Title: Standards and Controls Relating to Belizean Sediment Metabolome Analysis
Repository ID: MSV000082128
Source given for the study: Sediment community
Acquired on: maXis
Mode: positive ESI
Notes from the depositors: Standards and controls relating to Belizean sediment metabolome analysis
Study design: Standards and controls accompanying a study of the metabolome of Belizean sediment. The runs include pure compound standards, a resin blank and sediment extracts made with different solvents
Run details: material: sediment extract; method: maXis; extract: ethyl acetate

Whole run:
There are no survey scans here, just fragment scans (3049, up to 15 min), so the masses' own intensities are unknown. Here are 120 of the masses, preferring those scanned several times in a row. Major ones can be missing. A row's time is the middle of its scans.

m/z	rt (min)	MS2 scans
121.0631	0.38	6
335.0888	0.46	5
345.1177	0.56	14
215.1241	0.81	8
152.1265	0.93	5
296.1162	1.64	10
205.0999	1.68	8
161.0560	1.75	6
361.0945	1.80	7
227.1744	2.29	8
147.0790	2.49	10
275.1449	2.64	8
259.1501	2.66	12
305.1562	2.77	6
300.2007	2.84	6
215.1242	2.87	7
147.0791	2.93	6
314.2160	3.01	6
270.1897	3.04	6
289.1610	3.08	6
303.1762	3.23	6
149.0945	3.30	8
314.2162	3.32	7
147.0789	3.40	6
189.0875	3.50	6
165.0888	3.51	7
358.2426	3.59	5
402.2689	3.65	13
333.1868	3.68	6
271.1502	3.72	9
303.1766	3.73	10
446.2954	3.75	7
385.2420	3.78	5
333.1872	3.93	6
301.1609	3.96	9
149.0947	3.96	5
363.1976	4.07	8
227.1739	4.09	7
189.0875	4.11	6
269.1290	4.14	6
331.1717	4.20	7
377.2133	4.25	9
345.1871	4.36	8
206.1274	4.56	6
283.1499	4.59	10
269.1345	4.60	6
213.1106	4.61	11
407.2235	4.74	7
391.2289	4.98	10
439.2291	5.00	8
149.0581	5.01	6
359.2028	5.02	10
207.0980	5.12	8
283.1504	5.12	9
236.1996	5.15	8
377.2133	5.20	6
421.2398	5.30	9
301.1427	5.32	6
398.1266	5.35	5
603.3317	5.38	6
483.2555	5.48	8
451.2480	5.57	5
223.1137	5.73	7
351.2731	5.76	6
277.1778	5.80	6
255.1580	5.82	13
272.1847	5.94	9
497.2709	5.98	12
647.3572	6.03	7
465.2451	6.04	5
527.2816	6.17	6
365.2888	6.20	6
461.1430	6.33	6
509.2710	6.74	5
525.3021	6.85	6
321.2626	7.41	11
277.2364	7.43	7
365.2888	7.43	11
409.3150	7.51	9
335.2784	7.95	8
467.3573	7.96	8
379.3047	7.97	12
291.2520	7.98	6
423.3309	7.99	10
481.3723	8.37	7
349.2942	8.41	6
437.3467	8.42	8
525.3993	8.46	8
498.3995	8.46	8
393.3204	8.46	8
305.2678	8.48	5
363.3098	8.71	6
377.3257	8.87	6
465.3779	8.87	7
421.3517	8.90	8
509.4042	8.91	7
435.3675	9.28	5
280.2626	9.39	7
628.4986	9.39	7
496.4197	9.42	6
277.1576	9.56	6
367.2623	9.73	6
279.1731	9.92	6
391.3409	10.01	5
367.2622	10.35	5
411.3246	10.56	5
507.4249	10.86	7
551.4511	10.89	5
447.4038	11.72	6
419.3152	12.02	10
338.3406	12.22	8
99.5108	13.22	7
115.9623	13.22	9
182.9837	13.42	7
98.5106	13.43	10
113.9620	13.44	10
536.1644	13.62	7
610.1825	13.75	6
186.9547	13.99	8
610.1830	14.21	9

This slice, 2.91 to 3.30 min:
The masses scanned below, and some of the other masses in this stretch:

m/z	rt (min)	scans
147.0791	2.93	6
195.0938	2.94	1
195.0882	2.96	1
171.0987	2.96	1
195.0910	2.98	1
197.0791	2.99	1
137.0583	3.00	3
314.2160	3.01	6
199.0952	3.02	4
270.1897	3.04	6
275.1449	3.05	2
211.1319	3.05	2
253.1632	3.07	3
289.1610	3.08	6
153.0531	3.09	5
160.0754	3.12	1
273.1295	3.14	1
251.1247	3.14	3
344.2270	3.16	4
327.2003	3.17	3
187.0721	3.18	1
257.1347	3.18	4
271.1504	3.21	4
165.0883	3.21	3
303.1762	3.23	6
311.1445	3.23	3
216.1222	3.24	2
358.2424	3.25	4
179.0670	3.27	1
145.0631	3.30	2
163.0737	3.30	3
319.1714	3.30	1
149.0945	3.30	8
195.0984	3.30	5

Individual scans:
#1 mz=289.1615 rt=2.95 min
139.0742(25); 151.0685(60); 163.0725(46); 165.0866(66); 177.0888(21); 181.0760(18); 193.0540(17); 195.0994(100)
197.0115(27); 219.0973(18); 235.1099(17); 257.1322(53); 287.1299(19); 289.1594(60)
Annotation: Ion formula probably C10H21N6O4+. A better scan would help confirm this.

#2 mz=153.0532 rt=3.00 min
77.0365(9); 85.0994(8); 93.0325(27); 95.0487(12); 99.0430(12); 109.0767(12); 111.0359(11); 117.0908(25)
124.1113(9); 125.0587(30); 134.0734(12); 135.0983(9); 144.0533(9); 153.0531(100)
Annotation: Neutral losses: CO to 125.0587, C2H4O2 to 93.0325. By mass alone: 125.0587 C7H9O2+, 95.0487 C6H7O+. No formula scored well. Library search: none.

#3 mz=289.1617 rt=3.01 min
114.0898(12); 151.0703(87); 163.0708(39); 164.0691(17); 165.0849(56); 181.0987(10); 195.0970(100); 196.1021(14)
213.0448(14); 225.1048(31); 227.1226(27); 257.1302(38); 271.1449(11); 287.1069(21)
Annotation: Likely COCN(CO)c1nc(N)nc(N(COC)COC)n1 (C10H20N6O4, [M+H]+). Confidence 0.73.
Candidates for C10H20N6O4 [M+H]+, with the chance of each:
0.73 COCN(CO)c1nc(N)nc(N(COC)COC)n1
0.27 other
Peaks:
m/z 114.0898 C6H12NO+
m/z 151.0703 C4H11N2O4+
m/z 163.0708 C5H11N2O4+
m/z 165.0849 C5H13N2O4+
m/z 195.0970 C7H11N6O+
m/z 227.1226 C8H15N6O2+ (loss of C2H6O2)

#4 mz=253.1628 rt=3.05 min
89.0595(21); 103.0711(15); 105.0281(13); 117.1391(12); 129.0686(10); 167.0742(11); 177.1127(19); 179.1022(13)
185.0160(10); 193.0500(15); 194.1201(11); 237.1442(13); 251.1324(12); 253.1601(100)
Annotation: By mass alone: 89.0595 C4H9O2+. Often a marker: 89.0595 (polyethylene glycol unit); isomers are possible. No formula scored well. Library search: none.

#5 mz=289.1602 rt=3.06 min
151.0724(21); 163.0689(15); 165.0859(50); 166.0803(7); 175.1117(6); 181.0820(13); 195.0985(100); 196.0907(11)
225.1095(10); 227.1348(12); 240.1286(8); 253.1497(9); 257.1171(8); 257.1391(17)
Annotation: Tentatively COCN(CO)c1nc(N)nc(N(COC)COC)n1 (C10H20N6O4, [M+H]+). Confidence 0.50.
Candidates for C10H20N6O4 [M+H]+, with the chance of each:
0.50 COCN(CO)c1nc(N)nc(N(COC)COC)n1
0.50 other
Peaks:
m/z 165.0859 C5H13N2O4+
m/z 166.0803 C4H12N3O4+

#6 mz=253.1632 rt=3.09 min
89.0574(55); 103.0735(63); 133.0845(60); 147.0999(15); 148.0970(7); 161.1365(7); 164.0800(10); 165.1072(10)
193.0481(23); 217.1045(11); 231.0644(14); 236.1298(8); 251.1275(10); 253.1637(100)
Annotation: By mass alone: 164.0800 C8H10N3O+. No formula scored well. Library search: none.

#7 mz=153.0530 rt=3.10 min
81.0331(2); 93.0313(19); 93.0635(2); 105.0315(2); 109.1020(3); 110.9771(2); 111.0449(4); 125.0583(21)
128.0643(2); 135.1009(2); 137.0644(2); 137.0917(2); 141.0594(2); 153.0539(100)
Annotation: Neutral losses: CO to 125.0583, C2H4O2 to 93.0313. By mass alone: 81.0331 C5H5O+. No formula scored well. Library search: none.

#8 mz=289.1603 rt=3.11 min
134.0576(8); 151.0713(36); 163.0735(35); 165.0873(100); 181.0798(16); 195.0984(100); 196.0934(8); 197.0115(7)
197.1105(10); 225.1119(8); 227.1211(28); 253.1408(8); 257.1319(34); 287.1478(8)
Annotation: Ion C10H21N6O4+, likely [M+H]+ of C10H20N6O4; structure open. Confidence 0.75. Likely class: Organooxygen compounds.
Candidates for C10H20N6O4 [M+H]+, with the chance of each:
0.33 COCNc1nc(NCOC)nc(N(CO)COC)n1
0.23 COCN(CO)c1nc(N)nc(N(COC)COC)n1
0.44 other
Peaks:
m/z 163.0735 C8H9N3O+•
m/z 195.0984 C7H11N6O+

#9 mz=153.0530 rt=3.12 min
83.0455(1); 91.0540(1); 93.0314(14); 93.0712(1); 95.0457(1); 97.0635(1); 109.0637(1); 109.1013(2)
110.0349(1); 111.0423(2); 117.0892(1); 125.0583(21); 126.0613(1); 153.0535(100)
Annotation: Neutral losses: CO to 125.0583, C2H4O2 to 93.0314. No formula scored well. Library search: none.

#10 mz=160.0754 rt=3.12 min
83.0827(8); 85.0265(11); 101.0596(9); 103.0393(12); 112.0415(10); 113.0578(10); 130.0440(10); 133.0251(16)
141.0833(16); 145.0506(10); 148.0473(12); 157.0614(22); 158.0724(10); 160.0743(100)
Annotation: Ion formula probably C10H10NO+. A better scan would help confirm this.

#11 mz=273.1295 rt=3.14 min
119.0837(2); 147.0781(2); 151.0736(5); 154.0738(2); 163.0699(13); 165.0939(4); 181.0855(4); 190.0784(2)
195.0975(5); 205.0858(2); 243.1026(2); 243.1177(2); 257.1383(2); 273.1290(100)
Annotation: Neutral losses: CH2O to 243.1177. No formula scored well. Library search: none.

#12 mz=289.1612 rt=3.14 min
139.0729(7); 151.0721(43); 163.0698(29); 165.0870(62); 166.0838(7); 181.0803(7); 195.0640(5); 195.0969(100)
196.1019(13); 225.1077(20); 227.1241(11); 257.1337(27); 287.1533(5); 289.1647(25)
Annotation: Ion C10H21N6O4+, likely [M+H]+ of C10H20N6O4; structure open. Confidence 0.77.
Candidates for C10H20N6O4 [M+H]+, with the chance of each:
0.33 COCNc1nc(NCOC)nc(N(CO)COC)n1
0.23 COCN(CO)c1nc(N)nc(N(COC)COC)n1
0.44 other
Peaks:
m/z 163.0698 C5H11N2O4+
m/z 195.0969 C7H11N6O+
m/z 225.1077 C8H13N6O2+
m/z 227.1241 C8H15N6O2+ (loss of C2H6O2)
m/z 257.1337 C9H17N6O3+ (loss of CH4O)

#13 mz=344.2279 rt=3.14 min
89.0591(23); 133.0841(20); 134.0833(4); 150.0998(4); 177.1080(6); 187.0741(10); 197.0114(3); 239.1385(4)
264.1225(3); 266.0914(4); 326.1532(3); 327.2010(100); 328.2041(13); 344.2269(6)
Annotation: Ion formula probably C14H34NO8+. This ion alone may not settle the call.

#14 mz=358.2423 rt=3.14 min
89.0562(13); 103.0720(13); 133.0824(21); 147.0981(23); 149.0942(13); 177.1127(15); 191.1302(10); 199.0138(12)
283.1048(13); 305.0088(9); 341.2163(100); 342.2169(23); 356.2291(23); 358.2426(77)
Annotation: Ion formula probably C15H36NO8+.

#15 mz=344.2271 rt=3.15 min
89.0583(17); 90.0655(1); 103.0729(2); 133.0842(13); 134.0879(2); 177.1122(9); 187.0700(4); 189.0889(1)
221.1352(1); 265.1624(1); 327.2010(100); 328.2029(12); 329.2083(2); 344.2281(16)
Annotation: Ion formula probably C14H34NO8+. This ion alone may not settle the call.

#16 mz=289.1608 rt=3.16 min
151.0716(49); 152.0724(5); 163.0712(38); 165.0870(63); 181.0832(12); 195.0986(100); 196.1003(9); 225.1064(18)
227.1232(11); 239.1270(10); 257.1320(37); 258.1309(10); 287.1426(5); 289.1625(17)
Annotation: Ion C10H21N6O4+, likely [M+H]+ of C10H20N6O4; structure open. Confidence 0.77. Likely class: Organooxygen compounds.
Candidates for C10H20N6O4 [M+H]+, with the chance of each:
0.33 COCNc1nc(NCOC)nc(N(CO)COC)n1
0.23 COCN(CO)c1nc(N)nc(N(COC)COC)n1
0.44 other
Peaks:
m/z 181.0832 C8H11N3O2+•
m/z 195.0986 C9H13N3O2+•
m/z 227.1232 C8H15N6O2+ (loss of C2H6O2)
m/z 289.1625 C10H21N6O4+ precursor

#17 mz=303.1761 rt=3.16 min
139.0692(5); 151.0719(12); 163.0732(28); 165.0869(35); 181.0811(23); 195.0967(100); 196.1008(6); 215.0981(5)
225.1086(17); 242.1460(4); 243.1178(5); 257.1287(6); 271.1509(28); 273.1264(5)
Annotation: Ion formula probably C11H23N6O4+.

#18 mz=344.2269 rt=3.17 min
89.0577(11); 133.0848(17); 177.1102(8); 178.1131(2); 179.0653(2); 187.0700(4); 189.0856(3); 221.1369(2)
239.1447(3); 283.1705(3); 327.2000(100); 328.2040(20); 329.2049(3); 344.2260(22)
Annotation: Tentatively heptaethylene glycol, OCCOCCOCCOCCOCCOCCOCCO (C14H30O8, [M+NH4]+). This ion alone may not settle the call. Confidence 0.58.
Peaks:
m/z 133.0848 C6H13O3+
m/z 177.1102 C8H17O4+
m/z 327.2000 C14H31O8+ (loss of NH3)
m/z 344.2260 C14H34NO8+ precursor

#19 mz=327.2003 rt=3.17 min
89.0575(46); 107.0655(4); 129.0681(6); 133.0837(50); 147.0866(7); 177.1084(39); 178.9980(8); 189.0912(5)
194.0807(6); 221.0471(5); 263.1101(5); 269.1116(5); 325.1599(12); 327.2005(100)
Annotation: Comes out with scan 18, and the two masses fit one molecule, C14H30O8, as [M+NH4]+ there and [M+H]+ here. The ion is then C14H31O8+.

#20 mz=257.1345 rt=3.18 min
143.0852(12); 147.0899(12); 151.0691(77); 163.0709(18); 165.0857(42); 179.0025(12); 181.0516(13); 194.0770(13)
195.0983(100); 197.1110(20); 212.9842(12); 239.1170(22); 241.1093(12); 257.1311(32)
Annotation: By mass alone: 143.0852 C11H11+. No formula scored well. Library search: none.

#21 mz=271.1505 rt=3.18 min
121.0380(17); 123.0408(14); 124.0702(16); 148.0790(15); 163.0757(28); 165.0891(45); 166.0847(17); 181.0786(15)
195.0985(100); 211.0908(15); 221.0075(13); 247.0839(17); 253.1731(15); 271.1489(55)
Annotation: Ion formula probably C10H19N6O3+. May be an in-source fragment.

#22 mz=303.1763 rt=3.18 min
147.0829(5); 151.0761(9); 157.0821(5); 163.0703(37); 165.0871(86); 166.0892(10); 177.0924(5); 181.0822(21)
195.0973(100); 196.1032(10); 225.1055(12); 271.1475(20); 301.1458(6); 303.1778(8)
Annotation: Ion formula probably C11H23N6O4+.

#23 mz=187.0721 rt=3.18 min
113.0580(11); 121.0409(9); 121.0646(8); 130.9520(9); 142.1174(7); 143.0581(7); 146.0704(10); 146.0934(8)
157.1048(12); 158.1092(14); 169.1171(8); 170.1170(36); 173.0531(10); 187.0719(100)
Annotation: By mass alone: 146.0704 C8H8N3+, 121.0646 C8H9O+. No formula scored well. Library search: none.

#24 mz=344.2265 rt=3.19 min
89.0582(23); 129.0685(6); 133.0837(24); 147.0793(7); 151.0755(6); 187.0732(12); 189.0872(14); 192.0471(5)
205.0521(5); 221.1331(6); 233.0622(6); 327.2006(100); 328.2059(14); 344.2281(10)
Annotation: Ion formula probably C14H34NO8+.

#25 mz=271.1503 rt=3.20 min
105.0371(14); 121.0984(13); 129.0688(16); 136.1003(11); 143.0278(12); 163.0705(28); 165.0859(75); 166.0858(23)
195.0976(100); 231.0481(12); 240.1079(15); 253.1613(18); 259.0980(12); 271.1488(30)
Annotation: Ion formula probably C10H19N6O3+. May be an in-source fragment.

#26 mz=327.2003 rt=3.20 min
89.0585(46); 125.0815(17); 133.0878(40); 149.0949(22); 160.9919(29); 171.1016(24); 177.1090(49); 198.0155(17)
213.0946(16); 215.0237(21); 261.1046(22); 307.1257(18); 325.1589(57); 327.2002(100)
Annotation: Elutes with scan 18, and together they fit one molecule, C14H30O8, as [M+NH4]+ there and [M+H]+ here. So this ion is probably C14H31O8+.

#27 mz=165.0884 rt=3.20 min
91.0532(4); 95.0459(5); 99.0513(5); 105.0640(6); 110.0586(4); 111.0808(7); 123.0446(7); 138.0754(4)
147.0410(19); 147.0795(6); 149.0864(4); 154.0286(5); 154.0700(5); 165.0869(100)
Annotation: By mass alone: 91.0532 C7H7+. Often a marker: 91.0532 (benzyl or tropylium); isomers are possible. No formula scored well. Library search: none.

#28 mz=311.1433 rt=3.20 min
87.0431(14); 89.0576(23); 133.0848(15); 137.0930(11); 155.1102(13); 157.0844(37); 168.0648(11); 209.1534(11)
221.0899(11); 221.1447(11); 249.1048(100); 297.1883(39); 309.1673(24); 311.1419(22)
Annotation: Ion C10H20N6NaO4+, likely [M+Na]+ of C10H20N6O4; structure open. This ion alone may not settle the call. Confidence 0.74.
Peaks:
m/z 87.0431 C4H7O2+
m/z 133.0848 C6H13O3+
m/z 221.0899 C9H11N5O2+•
m/z 249.1048 C8H14N6NaO2+ (loss of C2H6O2)
m/z 311.1419 C10H20N6NaO4+ precursor

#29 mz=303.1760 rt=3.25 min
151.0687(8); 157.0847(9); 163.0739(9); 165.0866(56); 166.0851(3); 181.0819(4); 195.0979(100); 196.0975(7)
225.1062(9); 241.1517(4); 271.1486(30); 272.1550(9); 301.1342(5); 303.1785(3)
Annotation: Ion formula probably C11H23N6O4+. A better scan would help confirm this. Confidence 0.72.
Peaks:
m/z 195.0979 C9H13N3O2+•
m/z 271.1486 C10H19N6O3+ (loss of CH4O)
m/z 303.1785 C11H23N6O4+ precursor

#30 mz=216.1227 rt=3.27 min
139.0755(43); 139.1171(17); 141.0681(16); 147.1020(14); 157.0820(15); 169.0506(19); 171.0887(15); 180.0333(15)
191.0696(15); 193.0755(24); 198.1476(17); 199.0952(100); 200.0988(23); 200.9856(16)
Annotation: The ion is C10H18NO4+. Some main peaks are unassigned, so the spectrum may be mixed.

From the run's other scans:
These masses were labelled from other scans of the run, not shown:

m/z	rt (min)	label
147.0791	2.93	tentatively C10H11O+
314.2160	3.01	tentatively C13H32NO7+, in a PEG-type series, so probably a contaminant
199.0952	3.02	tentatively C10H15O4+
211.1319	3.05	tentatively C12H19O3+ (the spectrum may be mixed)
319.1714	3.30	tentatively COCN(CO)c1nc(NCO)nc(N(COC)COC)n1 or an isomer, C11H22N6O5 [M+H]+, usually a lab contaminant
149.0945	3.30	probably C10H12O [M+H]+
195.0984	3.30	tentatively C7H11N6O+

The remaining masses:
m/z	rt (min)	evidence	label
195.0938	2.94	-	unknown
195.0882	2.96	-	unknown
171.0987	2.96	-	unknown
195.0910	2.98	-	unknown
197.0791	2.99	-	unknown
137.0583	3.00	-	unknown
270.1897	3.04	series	likely an ethoxylated polymer, one of a series 44.026 Da apart in neutral mass
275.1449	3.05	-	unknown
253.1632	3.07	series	likely an ethoxylated polymer, one of a series 44.026 Da apart in neutral mass
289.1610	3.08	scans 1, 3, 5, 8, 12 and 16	likely COCN(CO)c1nc(N)nc(N(COC)COC)n1, C10H20N6O4 [M+H]+, usually a lab contaminant
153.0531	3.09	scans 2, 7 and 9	unknown
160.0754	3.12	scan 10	tentatively C10H10NO+
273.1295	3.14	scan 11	unknown
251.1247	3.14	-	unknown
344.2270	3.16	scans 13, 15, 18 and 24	tentatively heptaethylene glycol, C14H30O8 [M+NH4]+, usually a lab contaminant
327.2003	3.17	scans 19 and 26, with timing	probably [M+H]+ of the molecule that gives 344.2270 (tentatively heptaethylene glycol), usually a lab contaminant
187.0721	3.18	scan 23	unknown
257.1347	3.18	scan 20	unknown
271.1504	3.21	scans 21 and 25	tentatively C10H19N6O3+
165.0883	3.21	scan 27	unknown
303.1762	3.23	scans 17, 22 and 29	tentatively C11H23N6O4+
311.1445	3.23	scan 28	probably C10H20N6O4 [M+Na]+
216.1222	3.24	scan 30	probably C10H18NO4+ (the spectrum may be mixed)
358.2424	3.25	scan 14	tentatively C15H36NO8+, in a PEG-type series, so probably a contaminant
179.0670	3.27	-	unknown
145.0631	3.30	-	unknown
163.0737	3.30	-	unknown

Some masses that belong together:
- At 3.16 min, 2 masses probably come from one molecule, tentatively heptaethylene glycol (C14H30O8), usually a lab contaminant: 344.2270 [M+NH4]+ and 327.2003 [M+H]+.